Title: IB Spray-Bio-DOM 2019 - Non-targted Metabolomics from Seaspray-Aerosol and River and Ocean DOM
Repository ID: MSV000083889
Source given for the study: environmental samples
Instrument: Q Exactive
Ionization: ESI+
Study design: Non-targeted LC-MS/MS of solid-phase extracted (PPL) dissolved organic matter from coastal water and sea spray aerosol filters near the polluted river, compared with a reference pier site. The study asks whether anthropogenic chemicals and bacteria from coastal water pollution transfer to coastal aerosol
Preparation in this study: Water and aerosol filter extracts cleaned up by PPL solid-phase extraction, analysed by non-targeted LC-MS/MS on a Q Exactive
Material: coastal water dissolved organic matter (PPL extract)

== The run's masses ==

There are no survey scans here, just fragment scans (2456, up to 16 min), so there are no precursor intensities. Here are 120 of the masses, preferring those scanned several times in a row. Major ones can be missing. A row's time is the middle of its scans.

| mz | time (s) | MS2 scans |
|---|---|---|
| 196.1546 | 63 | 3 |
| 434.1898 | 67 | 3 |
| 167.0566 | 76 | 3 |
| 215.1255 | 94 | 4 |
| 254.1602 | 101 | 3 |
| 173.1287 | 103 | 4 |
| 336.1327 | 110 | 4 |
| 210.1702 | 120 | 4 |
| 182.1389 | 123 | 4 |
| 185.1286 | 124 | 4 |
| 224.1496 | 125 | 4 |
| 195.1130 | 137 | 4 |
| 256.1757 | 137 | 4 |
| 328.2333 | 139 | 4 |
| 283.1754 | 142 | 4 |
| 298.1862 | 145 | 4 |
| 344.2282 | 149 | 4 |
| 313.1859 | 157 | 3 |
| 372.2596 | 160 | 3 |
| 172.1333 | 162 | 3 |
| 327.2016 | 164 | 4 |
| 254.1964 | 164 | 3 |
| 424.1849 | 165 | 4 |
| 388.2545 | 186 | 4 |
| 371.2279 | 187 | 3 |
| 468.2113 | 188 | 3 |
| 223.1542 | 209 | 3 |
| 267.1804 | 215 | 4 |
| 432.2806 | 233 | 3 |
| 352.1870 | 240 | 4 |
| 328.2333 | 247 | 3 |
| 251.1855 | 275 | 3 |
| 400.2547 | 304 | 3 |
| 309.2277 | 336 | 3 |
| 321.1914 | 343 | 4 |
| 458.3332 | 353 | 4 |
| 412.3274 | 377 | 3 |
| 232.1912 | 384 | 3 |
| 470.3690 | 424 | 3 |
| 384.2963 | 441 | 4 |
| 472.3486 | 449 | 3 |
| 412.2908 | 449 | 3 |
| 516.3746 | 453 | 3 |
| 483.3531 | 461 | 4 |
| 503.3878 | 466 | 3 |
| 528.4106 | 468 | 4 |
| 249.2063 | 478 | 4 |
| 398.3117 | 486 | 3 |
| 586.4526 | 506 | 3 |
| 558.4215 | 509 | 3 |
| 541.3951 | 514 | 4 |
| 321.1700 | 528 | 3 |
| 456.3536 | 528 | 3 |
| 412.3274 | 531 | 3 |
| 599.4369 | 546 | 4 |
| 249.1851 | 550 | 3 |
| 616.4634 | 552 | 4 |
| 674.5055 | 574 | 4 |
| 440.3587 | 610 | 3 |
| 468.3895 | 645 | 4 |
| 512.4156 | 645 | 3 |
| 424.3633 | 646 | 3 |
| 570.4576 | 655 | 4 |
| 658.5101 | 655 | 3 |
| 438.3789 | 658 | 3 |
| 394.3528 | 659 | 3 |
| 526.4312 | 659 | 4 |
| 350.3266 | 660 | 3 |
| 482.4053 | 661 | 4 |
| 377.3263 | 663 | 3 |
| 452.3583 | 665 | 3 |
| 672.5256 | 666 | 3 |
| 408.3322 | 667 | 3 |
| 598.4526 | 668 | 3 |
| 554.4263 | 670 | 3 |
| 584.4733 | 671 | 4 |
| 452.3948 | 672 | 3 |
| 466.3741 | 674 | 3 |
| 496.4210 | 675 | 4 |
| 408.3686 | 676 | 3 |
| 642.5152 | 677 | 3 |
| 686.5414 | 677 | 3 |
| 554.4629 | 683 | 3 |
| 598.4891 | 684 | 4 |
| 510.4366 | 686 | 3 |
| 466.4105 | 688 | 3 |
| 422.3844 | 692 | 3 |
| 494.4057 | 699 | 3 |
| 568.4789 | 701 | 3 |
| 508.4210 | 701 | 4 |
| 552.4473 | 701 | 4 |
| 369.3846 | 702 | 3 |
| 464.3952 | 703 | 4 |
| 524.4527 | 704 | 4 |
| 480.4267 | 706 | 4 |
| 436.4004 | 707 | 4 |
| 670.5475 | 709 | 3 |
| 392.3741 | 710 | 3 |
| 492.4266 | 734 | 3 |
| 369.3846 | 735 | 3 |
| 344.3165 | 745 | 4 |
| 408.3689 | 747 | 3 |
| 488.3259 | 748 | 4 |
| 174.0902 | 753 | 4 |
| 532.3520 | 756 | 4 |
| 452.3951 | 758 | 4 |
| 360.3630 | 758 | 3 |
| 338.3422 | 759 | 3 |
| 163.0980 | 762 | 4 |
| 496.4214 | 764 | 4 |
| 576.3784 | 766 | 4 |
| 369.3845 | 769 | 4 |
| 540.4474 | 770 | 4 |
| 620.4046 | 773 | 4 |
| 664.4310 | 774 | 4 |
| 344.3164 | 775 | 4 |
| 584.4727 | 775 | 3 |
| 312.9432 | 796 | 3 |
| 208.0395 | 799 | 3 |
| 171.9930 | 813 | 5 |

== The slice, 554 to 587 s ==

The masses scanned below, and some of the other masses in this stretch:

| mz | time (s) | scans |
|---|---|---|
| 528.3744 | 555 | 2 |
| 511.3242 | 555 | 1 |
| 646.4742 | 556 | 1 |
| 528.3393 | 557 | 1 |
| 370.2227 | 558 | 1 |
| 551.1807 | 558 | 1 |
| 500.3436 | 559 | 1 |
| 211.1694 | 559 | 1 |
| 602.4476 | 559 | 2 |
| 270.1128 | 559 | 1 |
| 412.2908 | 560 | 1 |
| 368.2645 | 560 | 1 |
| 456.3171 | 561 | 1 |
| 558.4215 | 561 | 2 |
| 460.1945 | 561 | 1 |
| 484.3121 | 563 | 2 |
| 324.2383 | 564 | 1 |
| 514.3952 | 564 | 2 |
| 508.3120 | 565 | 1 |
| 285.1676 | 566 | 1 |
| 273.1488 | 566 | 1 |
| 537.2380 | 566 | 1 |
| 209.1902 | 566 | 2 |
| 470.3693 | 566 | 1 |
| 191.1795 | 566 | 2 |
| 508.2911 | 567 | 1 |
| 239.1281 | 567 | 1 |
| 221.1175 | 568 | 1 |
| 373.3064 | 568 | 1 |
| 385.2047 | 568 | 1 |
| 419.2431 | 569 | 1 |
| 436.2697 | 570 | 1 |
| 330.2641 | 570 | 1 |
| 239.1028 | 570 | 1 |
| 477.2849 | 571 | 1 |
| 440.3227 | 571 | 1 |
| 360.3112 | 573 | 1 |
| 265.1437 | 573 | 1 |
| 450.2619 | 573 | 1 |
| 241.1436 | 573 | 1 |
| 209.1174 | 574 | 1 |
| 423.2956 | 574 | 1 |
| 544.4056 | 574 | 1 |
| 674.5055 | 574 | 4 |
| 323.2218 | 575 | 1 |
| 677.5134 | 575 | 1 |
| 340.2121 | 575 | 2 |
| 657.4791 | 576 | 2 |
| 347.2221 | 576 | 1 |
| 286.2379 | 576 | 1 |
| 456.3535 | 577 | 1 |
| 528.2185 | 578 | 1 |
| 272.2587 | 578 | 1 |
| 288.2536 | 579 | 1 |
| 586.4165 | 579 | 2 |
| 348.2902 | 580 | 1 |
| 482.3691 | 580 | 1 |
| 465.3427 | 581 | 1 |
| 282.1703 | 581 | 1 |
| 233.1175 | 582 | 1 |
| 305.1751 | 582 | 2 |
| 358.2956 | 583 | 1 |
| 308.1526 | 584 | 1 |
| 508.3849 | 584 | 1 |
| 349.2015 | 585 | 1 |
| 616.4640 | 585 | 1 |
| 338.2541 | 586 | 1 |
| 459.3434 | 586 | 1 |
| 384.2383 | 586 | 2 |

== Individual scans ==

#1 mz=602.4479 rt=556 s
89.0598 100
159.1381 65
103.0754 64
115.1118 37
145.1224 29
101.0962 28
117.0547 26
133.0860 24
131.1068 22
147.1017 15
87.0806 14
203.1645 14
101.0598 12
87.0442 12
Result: Likely formula C29H60O11 ([M+NH4]+, ion C29H64NO11+). Estimated probability 0.93. Likely class: Organooxygen compounds.
Fragment ions: 87.0442 C4H7O2+; 87.0806 C5H11O+; 89.0598 C4H9O2+; 101.0598 C5H9O2+; 101.0962 C6H13O+; 103.0754 C5H11O2+; 115.1118 C7H15O+; 117.0547 C5H9O3+; 131.1068 C7H15O2+; 145.1224 C8H17O2+; 147.1017 C7H15O3+; 159.1381 C9H19O2+; 203.1645 C11H23O3+

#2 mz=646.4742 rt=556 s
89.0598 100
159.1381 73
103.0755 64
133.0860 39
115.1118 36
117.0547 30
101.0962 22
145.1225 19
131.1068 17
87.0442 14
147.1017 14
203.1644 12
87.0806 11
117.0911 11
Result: Likely formula C31H64O12 ([M+NH4]+, ion C31H68NO12+). Estimated probability 0.96.
Fragment ions: 87.0442 C4H7O2+; 87.0806 C5H11O+; 89.0598 C4H9O2+; 101.0962 C6H13O+; 103.0755 C5H11O2+; 115.1118 C7H15O+; 117.0547 C5H9O3+; 117.0911 C6H13O2+; 131.1068 C7H15O2+; 145.1225 C8H17O2+; 147.1017 C7H15O3+; 159.1381 C9H19O2+; 203.1644 C11H23O3+

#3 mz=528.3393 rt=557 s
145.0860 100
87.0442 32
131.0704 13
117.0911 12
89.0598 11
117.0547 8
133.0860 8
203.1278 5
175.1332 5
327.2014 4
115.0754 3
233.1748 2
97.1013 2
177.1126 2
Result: Likely formula C24H46O11 ([M+NH4]+, ion C24H50NO11+). Estimated probability 0.95.
Chance of each structure for C24H46O11 [M+NH4]+: C=CCOCCOCCOCCOCCOCCOCCOCCOCCOCCC(=O)OCC (13%); CCOC(=O)CCOCCOCCOCCOCCOCCOCCOCCOC1CCCCO1 (12%); not listed (75%)
Fragment ions: 87.0442 C4H7O2+; 89.0598 C4H9O2+; 117.0547 C5H9O3+; 117.0911 C6H13O2+; 131.0704 C6H11O3+; 145.0860 C7H13O3+; 175.1332 C9H19O3+; 203.1278 C10H19O4+

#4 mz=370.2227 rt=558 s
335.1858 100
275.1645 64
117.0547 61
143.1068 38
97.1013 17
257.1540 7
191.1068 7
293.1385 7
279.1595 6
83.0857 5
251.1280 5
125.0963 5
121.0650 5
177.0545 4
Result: Likely formula C19H28O6 ([M+NH4]+, ion C19H32NO6+). Estimated probability 0.97.
Fragment ions: 83.0857 C6H11+; 97.1013 C7H13+; 117.0547 C5H9O3+; 121.0650 C8H9O+; 125.0963 C8H13O+; 143.1068 C8H15O2+; 177.0545 C10H9O3+; 191.1068 C12H15O2+; 251.1280 C14H19O4+; 257.1540 C17H21O2+; 275.1645 C17H23O3+; 279.1595 C16H23O4+ (C3H9NO2 lost); 293.1385 C16H21O5+; 335.1858 C19H27O5+ (H2O + NH3 lost)

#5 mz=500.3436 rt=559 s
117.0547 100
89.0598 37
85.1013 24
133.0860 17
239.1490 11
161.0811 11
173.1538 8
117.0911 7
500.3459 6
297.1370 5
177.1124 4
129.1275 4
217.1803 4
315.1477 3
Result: Tentatively CCCCCCOCCOCCOCCOCCOCCOCCOCCOCC(=O)OC (C23H46O10, [M+NH4]+). Estimated probability 0.63. Likely class: Carboxylic acids and derivatives.
Chance of each structure for C23H46O10 [M+NH4]+: CCCCCCOCCOCCOCCOCCOCCOCCOCCOCC(=O)OC (63%); CCCCCCOCCOCCOCCOCCOCCOCCOCCOCCC(=O)O (5%); not listed (32%)
Fragment ions: 85.1013 C6H13+; 89.0598 C4H9O2+; 117.0547 C5H9O3+; 117.0911 C6H13O2+; 129.1275 C8H17O+; 161.0811 C7H13O4+; 173.1538 C10H21O2+; 177.1124 C8H17O4+; 239.1490 C10H23O6+; 500.3459 precursor

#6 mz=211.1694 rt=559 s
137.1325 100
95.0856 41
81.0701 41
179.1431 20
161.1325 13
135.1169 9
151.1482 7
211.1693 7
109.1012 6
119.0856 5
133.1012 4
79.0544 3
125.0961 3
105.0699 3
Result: Ion formula C13H23O2+; adduct and structure open. Estimated probability 0.99.
Fragment ions: 81.0701 C6H9+; 95.0856 C7H11+; 109.1012 C8H13+; 135.1169 C10H15+ (C3H8O2 lost); 137.1325 C10H17+ (C3H6O2 lost); 151.1482 C11H19+ (C2H4O2 lost); 161.1325 C12H17+; 179.1431 C12H19O+ (CH4O lost); 211.1693 precursor

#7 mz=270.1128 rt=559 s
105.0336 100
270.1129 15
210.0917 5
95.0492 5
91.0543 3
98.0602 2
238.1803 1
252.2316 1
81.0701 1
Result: Ion formula C16H16NO3+; adduct and structure open. Estimated probability 0.99.
Fragment ions: 95.0492 C6H7O+; 105.0336 C7H5O+; 210.0917 C14H12NO+ (C2H4O2 lost); 270.1129 precursor

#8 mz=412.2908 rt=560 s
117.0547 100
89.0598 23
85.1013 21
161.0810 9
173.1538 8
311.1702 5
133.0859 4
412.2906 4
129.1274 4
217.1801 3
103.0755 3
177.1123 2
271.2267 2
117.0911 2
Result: [M+NH4]+ of C19H38O8, probably CCCCCCOCCOCCOCCOCCOCCOCC(=O)OC. Estimated probability 0.74. Likely class: Carboxylic acids and derivatives.
Chance of each structure for C19H38O8 [M+NH4]+: CCCCCCOCCOCCOCCOCCOCCOCC(=O)OC (74%); not listed (26%)
Fragment ions: 85.1013 C6H13+ (piece *CCCCCC); 89.0598 C4H9O2+; 117.0547 C5H9O3+ (piece *CCOCC(=O)OC); 161.0810 C7H13O4+ (piece *CCOCCOCC(=O)OC); 173.1538 C10H21O2+ (piece *CCOCCOCCCCCC); 311.1702 C13H27O8+ (piece *OCCOCCOCCOCCOCCOCC(=O)OC); 412.2906 precursor

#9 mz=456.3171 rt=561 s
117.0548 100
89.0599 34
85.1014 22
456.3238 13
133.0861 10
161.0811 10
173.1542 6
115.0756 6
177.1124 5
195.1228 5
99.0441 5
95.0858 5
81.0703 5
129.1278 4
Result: [M+NH4]+ of C21H42O9, probably CCCCCCOCCOCCOCCOCCOCCOCCOCC(=O)OC. Estimated probability 0.71. Likely class: Carboxylic acids and derivatives.
Chance of each structure for C21H42O9 [M+NH4]+: CCCCCCOCCOCCOCCOCCOCCOCCOCC(=O)OC (71%); not listed (29%)
Fragment ions: 81.0703 C6H9+; 85.1014 C6H13+ (piece *CCCCCC); 89.0599 C4H9O2+; 95.0858 C7H11+; 99.0441 C5H7O2+; 115.0756 C6H11O2+; 117.0548 C5H9O3+ (piece *CCOCC(=O)OC); 129.1278 C8H17O+ (piece *CCOCCCCCC); 161.0811 C7H13O4+ (piece *CCOCCOCC(=O)OC); 173.1542 C10H21O2+ (piece *CCOCCOCCCCCC); 177.1124 C8H17O4+; 195.1228 C8H19O5+

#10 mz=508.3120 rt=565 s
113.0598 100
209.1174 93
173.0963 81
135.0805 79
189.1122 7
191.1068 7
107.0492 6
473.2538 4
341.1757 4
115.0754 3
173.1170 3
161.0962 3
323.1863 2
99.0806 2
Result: Tentative composition C24H46NO10+. Another ion of the same compound would help confirm this. Estimated probability 0.56.
Fragment ions: 107.0492 C7H7O+; 113.0598 C6H9O2+; 135.0805 C9H11O+; 173.0963 C12H13O+; 189.1122 C9H17O4+; 191.1068 C12H15O2+; 209.1174 C12H17O3+

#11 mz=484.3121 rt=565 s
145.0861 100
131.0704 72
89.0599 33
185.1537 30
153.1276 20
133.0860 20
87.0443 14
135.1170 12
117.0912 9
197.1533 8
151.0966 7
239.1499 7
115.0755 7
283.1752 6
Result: Likely formula C22H42O10 ([M+NH4]+, ion C22H46NO10+). Estimated probability 0.87.
Fragment ions: 87.0443 C4H7O2+; 89.0599 C4H9O2+; 115.0755 C6H11O2+; 117.0912 C6H13O2+; 131.0704 C6H11O3+; 135.1170 C10H15+; 145.0861 C7H13O3+; 151.0966 C6H15O4+; 153.1276 C10H17O+; 185.1537 C11H21O2+; 197.1533 C12H21O2+; 239.1499 C10H23O6+; 283.1752 C12H27O7+

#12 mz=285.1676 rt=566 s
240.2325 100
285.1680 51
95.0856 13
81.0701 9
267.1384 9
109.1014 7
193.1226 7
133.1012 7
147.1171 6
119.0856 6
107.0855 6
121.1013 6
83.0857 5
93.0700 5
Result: Ion formula C13H26NaO5+; adduct and structure open. Another ion of the same compound would help confirm this.

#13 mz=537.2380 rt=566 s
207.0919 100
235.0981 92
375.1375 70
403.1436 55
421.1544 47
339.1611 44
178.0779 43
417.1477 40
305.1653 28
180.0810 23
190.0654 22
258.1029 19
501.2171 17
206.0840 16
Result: Neutral losses: 2 H2O to 501.2171. Candidate ion formulas, none certain: C25H37N4O7S+, score 0.18.

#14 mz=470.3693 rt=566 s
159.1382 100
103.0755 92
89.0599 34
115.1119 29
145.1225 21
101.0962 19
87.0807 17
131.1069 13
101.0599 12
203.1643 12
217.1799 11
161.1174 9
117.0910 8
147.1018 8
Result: Likely formula C23H48O8 ([M+NH4]+, ion C23H52NO8+). Estimated probability 0.82. Likely class: Organooxygen compounds.
Fragment ions: 87.0807 C5H11O+; 89.0599 C4H9O2+; 101.0599 C5H9O2+; 101.0962 C6H13O+; 103.0755 C5H11O2+; 115.1119 C7H15O+; 117.0910 C6H13O2+; 131.1069 C7H15O2+; 145.1225 C8H17O2+; 147.1018 C7H15O3+; 159.1382 C9H19O2+; 161.1174 C8H17O3+; 203.1643 C11H23O3+; 217.1799 C12H25O3+

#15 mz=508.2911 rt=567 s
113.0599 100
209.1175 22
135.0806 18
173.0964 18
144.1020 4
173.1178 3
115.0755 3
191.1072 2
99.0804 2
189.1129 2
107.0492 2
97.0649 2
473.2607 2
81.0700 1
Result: Tentative composition C27H42NO8+. Estimated probability 0.81.
Fragment ions: 113.0599 C6H9O2+; 135.0806 C9H11O+; 144.1020 C7H14NO2+; 173.0964 C12H13O+; 209.1175 C12H17O3+

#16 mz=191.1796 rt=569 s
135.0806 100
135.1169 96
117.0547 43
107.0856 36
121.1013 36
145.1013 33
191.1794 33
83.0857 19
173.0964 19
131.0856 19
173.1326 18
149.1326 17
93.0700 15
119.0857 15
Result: Ion formula C14H23+; adduct and structure open. Estimated probability 1.00.
Fragment ions: 83.0857 C6H11+; 93.0700 C7H9+ (C7H14 lost); 107.0856 C8H11+ (C6H12 lost); 119.0857 C9H11+ (C5H12 lost); 121.1013 C9H13+ (C5H10 lost); 135.1169 C10H15+ (C4H8 lost); 149.1326 C11H17+ (C3H6 lost); 191.1794 precursor

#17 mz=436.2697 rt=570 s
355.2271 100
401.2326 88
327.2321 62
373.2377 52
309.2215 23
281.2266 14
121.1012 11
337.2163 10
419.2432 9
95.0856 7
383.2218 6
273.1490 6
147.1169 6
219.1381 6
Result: [M+NH4]+ of C24H34O6; a weak lead is CC(C)C1=CC23CCC4C(C)(C(=O)O)CCCC4(C)C2CC1C(C(=O)O)C3C(=O)O or something close to it. Estimated probability 0.51.
Chance of each structure for C24H34O6 [M+NH4]+: CC(C)C1=CC23CCC4C(C)(C(=O)O)CCCC4(C)C2CC1C(C(=O)O)C3C(=O)O (36%); CC(C)C1=CC23CCC4C(C)(C(=O)O)CCCC4(C)C2CC1C(OC=O)C3C(=O)O (6%); CC(C)C12C=C3C(CC4C(C)(C(=O)O)CCCC4(C)C3CC1)C(C(=O)O)C2C(=O)O (4%); not listed (54%)
Fragment ions: 95.0856 C7H11+; 121.1012 C9H13+; 147.1169 C11H15+; 219.1381 C14H19O2+; 273.1490 C17H21O3+; 281.2266 C21H29+; 309.2215 C22H29O+; 327.2321 C22H31O2+; 337.2163 C23H29O2+; 355.2271 C23H31O3+; 373.2377 C23H33O4+ (CH5NO2 lost); 383.2218 C24H31O4+ (2 H2O + NH3 lost); 401.2326 C24H33O5+ (H2O + NH3 lost); 419.2432 C24H35O6+ (NH3 lost)

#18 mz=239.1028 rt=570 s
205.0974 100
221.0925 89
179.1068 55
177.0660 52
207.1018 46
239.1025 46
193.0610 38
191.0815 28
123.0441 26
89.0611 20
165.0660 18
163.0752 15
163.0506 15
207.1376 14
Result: Likely formula C11H14N2O4 ([M+H]+, ion C11H15N2O4+). Estimated probability 0.84.
Fragment ions: 123.0441 C7H7O2+; 163.0506 C8H7N2O2+ (C3H8O2 lost); 163.0752 C10H11O2+ (CH4N2O2 lost); 165.0660 C8H9N2O2+ (C3H6O2 lost); 177.0660 C9H9N2O2+ (C2H6O2 lost); 191.0815 C10H11N2O2+ (CH4O2 lost); 193.0610 C9H9N2O3+ (C2H6O lost); 221.0925 C11H13N2O3+ (H2O lost); 239.1025 precursor

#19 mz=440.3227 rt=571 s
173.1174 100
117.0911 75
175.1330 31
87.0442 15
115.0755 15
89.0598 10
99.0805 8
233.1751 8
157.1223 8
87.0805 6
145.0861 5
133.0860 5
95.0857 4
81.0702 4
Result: Tentative composition C21H46NO8+. The call may need more than this one scan. Estimated probability 0.53.
Fragment ions: 81.0702 C6H9+; 87.0442 C4H7O2+; 87.0805 C5H11O+; 89.0598 C4H9O2+; 95.0857 C7H11+; 99.0805 C6H11O+; 115.0755 C6H11O2+; 117.0911 C6H13O2+; 145.0861 C7H13O3+; 157.1223 C9H17O2+; 173.1174 C9H17O3+; 175.1330 C9H19O3+; 233.1751 C12H25O4+

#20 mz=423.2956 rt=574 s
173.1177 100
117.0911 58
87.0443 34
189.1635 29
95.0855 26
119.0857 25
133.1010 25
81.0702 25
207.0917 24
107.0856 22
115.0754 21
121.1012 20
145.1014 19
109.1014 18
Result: Candidate ion formulas, none certain: C21H43O8+, score 0.85. Top candidate: [M+H]+ of C21H42O8. Assuming C21H43O8+: assigned ions: 189.1635 C14H21+, 173.1177 C9H17O3+, 145.1014 C11H13+, 121.1012 C9H13+, 119.0857 C9H11+, 117.0911 C6H13O2+, 115.0754 C6H11O2+, 109.1014 C8H13+, 107.0856 C8H11+, 95.0855 C7H11+, 87.0443 C4H7O2+, 81.0702 C6H9+.

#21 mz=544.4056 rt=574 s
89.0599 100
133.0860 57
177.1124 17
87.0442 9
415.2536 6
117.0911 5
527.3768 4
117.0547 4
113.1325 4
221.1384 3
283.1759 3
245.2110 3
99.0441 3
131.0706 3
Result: Tentatively CCCCCCCCOCCOCCOCCOCCOCCOCCOCCOCCOCCO (C26H54O10, [M+NH4]+). Estimated probability 0.64. Likely class: Organooxygen compounds.
Chance of each structure for C26H54O10 [M+NH4]+: CCCCCCCCOCCOCCOCCOCCOCCOCCOCCOCCOCCO (64%); CCCCC(CC)COCCOCCOCCOCCOCCOCCOCCOCCOCCO (4%); not listed (32%)
Fragment ions: 87.0442 C4H7O2+; 89.0599 C4H9O2+; 117.0911 C6H13O2+; 177.1124 C8H17O4+; 415.2536 C18H39O10+

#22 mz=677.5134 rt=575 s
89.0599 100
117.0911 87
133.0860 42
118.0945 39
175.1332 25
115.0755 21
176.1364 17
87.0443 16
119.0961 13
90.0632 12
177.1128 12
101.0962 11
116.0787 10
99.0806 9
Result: Fragments with one fitting formula: 117.0911 C6H13O2+, 115.0755 C6H11O2+, 101.0962 C6H13O+, 99.0806 C6H11O+, 89.0599 C4H9O2+, 87.0443 C4H7O2+. Candidate ion formulas, none certain: C37H74O8P+, score 0.30.

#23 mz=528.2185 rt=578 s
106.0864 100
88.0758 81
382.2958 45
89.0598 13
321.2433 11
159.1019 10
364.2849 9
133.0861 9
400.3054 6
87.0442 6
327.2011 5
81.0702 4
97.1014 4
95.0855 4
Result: Fragments with one fitting formula: 159.1019 C8H15O3+, 106.0864 C4H12NO2+, 89.0598 C4H9O2+, 88.0758 C4H10NO+, 87.0442 C4H7O2+.

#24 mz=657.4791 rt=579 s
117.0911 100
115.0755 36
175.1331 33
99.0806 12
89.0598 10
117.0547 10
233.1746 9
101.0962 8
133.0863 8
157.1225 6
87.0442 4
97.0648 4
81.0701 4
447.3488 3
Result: [M+H]+ of C33H68O12, probably PPG (11), CC(O)COC(C)COC(C)COC(C)COC(C)COC(C)COC(C)COC(C)COC(C)COC(C)COC(C)CO. Estimated probability 0.87. Likely class: Organooxygen compounds.
Chance of each structure for C33H68O12 [M+H]+: PPG (11), CC(O)COC(C)COC(C)COC(C)COC(C)COC(C)COC(C)COC(C)COC(C)COC(C)COC(C)CO (87%); not listed (13%)
Fragment ions: 87.0442 C4H7O2+; 89.0598 C4H9O2+ (piece *COC(C)CO); 97.0648 C6H9O+; 99.0806 C6H11O+; 101.0962 C6H13O+; 115.0755 C6H11O2+; 117.0547 C5H9O3+; 117.0911 C6H13O2+; 157.1225 C9H17O2+; 175.1331 C9H19O3+; 233.1746 C12H25O4+

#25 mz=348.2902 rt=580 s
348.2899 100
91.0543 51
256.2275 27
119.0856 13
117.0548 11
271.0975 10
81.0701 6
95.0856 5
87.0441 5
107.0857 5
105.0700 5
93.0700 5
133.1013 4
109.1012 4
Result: Likely formula C22H38NO2 ([M]+, ion C22H38NO2+). Estimated probability 0.81.
Chance of each structure for C22H38NO2 [M]+: C[N+](C)(CCCCCCCCCCCCC(=O)O)Cc1ccccc1 (in silico) (22%); not listed (78%)
Fragment ions: 81.0701 C6H9+; 87.0441 C4H7O2+; 91.0543 C7H7+; 93.0700 C7H9+; 95.0856 C7H11+; 105.0700 C8H9+; 107.0857 C8H11+; 109.1012 C8H13+; 119.0856 C9H11+; 256.2275 C15H30NO2+ (C7H8 lost); 348.2899 precursor

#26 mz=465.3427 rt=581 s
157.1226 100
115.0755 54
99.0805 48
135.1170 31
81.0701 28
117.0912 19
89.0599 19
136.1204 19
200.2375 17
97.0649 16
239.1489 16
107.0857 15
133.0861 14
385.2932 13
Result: Tentative composition C24H49O8+. Estimated probability 0.53.
Fragment ions: 81.0701 C6H9+; 89.0599 C4H9O2+; 97.0649 C6H9O+; 99.0805 C6H11O+; 107.0857 C8H11+; 115.0755 C6H11O2+; 117.0912 C6H13O2+; 135.1170 C10H15+; 157.1226 C9H17O2+; 239.1489 C10H23O6+

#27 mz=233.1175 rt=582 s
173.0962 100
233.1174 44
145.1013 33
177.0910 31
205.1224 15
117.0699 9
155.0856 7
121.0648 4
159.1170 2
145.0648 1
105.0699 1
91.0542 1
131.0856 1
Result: Level 3: related to the [M+H-H2O]+ ion of Ibuprofen carboxy acid, CC(Cc1ccc(C(C)C(=O)O)cc1)C(=O)O, with +CH2 (+14.0157 Da). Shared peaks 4, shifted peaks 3. That gives C14H17O3+. Likely change: one more CH2 (methylated form or homolog).
Fragment ions: 117.0699 C9H9+; 121.0648 C8H9O+; 131.0856 C10H11+; 145.1013 C11H13+ (C3H4O3 lost); 155.0856 C12H11+ (C2H6O3 lost); 159.1170 C12H15+ (C2H2O3 lost); 173.0962 C12H13O+ (C2H4O2 lost); 177.0910 C11H13O2+ (C3H4O lost); 205.1224 C13H17O2+ (CO lost); 233.1174 precursor

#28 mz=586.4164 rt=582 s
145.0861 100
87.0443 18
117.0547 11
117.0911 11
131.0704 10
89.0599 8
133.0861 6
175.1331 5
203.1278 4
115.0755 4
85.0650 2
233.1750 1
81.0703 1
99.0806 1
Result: Likely formula C28H56O11 ([M+NH4]+, ion C28H60NO11+). Estimated probability 0.86.
Fragment ions: 87.0443 C4H7O2+; 89.0599 C4H9O2+; 117.0547 C5H9O3+; 117.0911 C6H13O2+; 131.0704 C6H11O3+; 145.0861 C7H13O3+; 175.1331 C9H19O3+; 203.1278 C10H19O4+

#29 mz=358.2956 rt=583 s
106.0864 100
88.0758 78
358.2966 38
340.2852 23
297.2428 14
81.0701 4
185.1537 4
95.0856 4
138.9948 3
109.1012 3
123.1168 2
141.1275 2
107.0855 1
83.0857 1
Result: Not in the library, but it fragments like Lauryl diethanolamide (CCCCCCCCCCCC(=O)N(CCO)CCO) offset by +70.0419 = +C4H6O. 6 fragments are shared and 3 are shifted. That gives C20H39NO4 ([M+H]+). The link is tentative.
Fragment ions: 81.0701 C6H9+; 88.0758 C4H10NO+; 95.0856 C7H11+; 106.0864 C4H12NO2+; 107.0855 C8H11+; 109.1012 C8H13+; 141.1275 C9H17O+; 297.2428 C18H33O3+ (C2H7NO lost); 340.2852 C20H38NO3+ (H2O lost); 358.2966 precursor

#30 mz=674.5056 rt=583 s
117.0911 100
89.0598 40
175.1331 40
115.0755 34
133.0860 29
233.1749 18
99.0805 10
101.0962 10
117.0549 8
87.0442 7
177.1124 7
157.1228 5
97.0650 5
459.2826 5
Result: Comes out with scan 24, and together they fit one molecule, C33H68O12, as [M+H]+ there and [M+NH4]+ here. Tentatively PPG (11), CC(O)COC(C)COC(C)COC(C)COC(C)COC(C)COC(C)COC(C)COC(C)COC(C)COC(C)CO (C33H68O12, [M+NH4]+). Estimated probability 0.68. Likely class: Organooxygen compounds.
Chance of each structure for C33H68O12 [M+NH4]+: PPG (11), CC(O)COC(C)COC(C)COC(C)COC(C)COC(C)COC(C)COC(C)COC(C)COC(C)COC(C)CO (68%); not listed (32%)
Fragment ions: 87.0442 C4H7O2+; 89.0598 C4H9O2+; 97.0650 C6H9O+; 99.0805 C6H11O+; 101.0962 C6H13O+; 115.0755 C6H11O2+; 117.0549 C5H9O3+; 117.0911 C6H13O2+; 157.1228 C9H17O2+; 175.1331 C9H19O3+; 177.1124 C8H17O4+; 233.1749 C12H25O4+

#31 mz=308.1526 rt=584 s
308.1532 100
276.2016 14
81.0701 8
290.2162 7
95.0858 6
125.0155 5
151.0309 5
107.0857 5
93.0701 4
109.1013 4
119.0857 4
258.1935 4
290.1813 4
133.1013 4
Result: Fragments with one fitting formula: 119.0857 C9H11+, 109.1013 C8H13+, 107.0857 C8H11+, 95.0858 C7H11+, 93.0701 C7H9+, 81.0701 C6H9+.

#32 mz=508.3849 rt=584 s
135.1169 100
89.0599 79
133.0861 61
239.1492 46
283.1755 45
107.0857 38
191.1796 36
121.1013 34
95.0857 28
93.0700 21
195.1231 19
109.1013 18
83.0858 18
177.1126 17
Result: Likely formula C26H50O8 ([M+NH4]+, ion C26H54NO8+). Estimated probability 0.76.
Fragment ions: 83.0858 C6H11+; 89.0599 C4H9O2+; 93.0700 C7H9+; 95.0857 C7H11+; 107.0857 C8H11+; 109.1013 C8H13+; 121.1013 C9H13+; 135.1169 C10H15+; 177.1126 C8H17O4+; 191.1796 C14H23+; 195.1231 C8H19O5+; 239.1492 C10H23O6+; 283.1755 C12H27O7+

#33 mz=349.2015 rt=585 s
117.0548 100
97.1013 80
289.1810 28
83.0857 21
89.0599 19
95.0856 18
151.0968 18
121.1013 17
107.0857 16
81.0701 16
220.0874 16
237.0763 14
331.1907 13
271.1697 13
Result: Ion formula C20H29O5+; adduct and structure open. Estimated probability 1.00.
Fragment ions: 81.0701 C6H9+; 83.0857 C6H11+; 95.0856 C7H11+; 97.1013 C7H13+; 107.0857 C8H11+; 117.0548 C5H9O3+; 121.1013 C9H13+; 151.0968 C6H15O4+; 237.0763 C12H13O5+; 271.1697 C18H23O2+ (C2H6O3 lost); 289.1810 C18H25O3+ (C2H4O2 lost); 331.1907 C20H27O4+ (H2O lost)

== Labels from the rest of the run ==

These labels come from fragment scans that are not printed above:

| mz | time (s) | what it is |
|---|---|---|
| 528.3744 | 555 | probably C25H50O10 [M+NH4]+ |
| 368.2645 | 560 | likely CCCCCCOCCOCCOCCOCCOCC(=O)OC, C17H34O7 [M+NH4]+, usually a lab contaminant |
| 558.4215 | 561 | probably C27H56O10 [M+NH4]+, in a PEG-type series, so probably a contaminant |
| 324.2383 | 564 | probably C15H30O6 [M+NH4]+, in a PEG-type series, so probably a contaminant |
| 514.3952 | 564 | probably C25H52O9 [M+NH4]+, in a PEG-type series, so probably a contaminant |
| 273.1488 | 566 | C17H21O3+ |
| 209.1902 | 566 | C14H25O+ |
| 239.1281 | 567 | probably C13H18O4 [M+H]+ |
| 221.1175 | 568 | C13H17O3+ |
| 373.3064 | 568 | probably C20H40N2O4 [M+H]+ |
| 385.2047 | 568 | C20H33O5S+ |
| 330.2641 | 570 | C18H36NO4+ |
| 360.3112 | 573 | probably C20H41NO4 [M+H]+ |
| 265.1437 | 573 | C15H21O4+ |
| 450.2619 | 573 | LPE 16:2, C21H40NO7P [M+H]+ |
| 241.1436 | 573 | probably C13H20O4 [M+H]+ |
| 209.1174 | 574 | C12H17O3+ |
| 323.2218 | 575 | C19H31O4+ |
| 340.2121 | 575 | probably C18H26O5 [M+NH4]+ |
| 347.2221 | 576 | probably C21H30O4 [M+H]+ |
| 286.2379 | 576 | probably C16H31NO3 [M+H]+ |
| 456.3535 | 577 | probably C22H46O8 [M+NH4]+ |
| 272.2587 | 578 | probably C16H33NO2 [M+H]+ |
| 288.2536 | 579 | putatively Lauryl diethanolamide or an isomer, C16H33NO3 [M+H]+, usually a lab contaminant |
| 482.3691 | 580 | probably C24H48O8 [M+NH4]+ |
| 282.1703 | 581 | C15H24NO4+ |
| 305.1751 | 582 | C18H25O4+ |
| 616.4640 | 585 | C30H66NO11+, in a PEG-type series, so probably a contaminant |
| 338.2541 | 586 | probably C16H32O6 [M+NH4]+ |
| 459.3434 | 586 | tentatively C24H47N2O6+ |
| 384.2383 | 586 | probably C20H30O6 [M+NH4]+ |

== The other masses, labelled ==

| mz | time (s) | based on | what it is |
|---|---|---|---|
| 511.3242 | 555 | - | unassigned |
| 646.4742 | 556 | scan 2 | probably C31H64O12 [M+NH4]+, in a PEG-type series, so probably a contaminant |
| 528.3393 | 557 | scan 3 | probably C24H46O11 [M+NH4]+ |
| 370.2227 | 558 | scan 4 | probably C19H28O6 [M+NH4]+ |
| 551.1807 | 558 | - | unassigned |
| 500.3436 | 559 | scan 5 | tentatively CCCCCCOCCOCCOCCOCCOCCOCCOCCOCC(=O)OC, C23H46O10 [M+NH4]+, usually a lab contaminant |
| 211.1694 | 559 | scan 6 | C13H23O2+ |
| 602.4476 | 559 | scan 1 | probably C29H60O11 [M+NH4]+, in a PEG-type series, so probably a contaminant |
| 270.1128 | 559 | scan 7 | C16H16NO3+ |
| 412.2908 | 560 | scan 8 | likely CCCCCCOCCOCCOCCOCCOCCOCC(=O)OC, C19H38O8 [M+NH4]+, usually a lab contaminant |
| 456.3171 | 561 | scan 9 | likely CCCCCCOCCOCCOCCOCCOCCOCCOCC(=O)OC, C21H42O9 [M+NH4]+, usually a lab contaminant |
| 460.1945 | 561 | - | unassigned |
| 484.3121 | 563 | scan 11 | probably C22H42O10 [M+NH4]+ |
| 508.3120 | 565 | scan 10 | tentatively C24H46NO10+ |
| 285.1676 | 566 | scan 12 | probably C13H26NaO5+ |
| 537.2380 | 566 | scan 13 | unassigned |
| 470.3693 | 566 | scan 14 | probably C23H48O8 [M+NH4]+, in a PEG-type series, so probably a contaminant |
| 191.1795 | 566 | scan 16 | C14H23+ |
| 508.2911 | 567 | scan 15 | tentatively C27H42NO8+ |
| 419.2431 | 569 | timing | probably [M+H]+ of the molecule that gives 436.2697 (C24H34O6) |
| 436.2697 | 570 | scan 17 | tentatively CC(C)C1=CC23CCC4C(C)(C(=O)O)CCCC4(C)C2CC1C(C(=O)O)C3C(=O)O or an isomer, C24H34O6 [M+NH4]+ |
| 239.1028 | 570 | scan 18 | probably C11H14N2O4 [M+H]+ |
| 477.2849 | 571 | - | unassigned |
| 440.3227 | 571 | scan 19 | tentatively C21H46NO8+ |
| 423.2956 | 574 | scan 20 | unassigned |
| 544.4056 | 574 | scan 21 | tentatively CCCCCCCCOCCOCCOCCOCCOCCOCCOCCOCCOCCO, C26H54O10 [M+NH4]+, usually a lab contaminant |
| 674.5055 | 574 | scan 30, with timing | probably [M+NH4]+ of the molecule that gives 657.4791 (likely PPG (11)), usually a lab contaminant |
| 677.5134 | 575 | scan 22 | unassigned |
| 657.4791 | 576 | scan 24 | likely PPG (11), C33H68O12 [M+H]+, usually a lab contaminant |
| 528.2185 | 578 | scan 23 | unassigned |
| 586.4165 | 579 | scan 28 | probably C28H56O11 [M+NH4]+ |
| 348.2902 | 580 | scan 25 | probably C22H38NO2 [M]+ |
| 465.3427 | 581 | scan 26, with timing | probably [M+H]+ of the molecule that gives 482.3691 (C24H48O8) |
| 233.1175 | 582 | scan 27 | C14H17O3+ |
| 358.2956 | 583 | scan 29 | probably C20H39NO4 [M+H]+ |
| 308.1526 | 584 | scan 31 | unassigned |
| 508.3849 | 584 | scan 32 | probably C26H50O8 [M+NH4]+ |
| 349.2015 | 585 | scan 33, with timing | probably [M+H-H2O]+ of the molecule that gives 384.2383 (C20H30O6) |

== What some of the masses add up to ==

- At 570 s, 2 masses probably come from one molecule, tentatively CC(C)C1=CC23CCC4C(C)(C(=O)O)CCCC4(C)C2CC1C(C(=O)O)C3C(=O)O or an isomer (C24H34O6): 436.2697 [M+NH4]+ and 419.2431 [M+H]+.
- At 576 s, 2 masses probably come from one molecule, likely PPG (11) (C33H68O12), usually a lab contaminant: 657.4791 [M+H]+ and 674.5055 [M+NH4]+.
- At 580 s, 2 masses probably come from one molecule, C24H48O8: 482.3691 [M+NH4]+ and 465.3427 [M+H]+.
- At 586 s, 2 masses probably come from one molecule, C20H30O6: 384.2383 [M+NH4]+ and 349.2015 [M+H-H2O]+.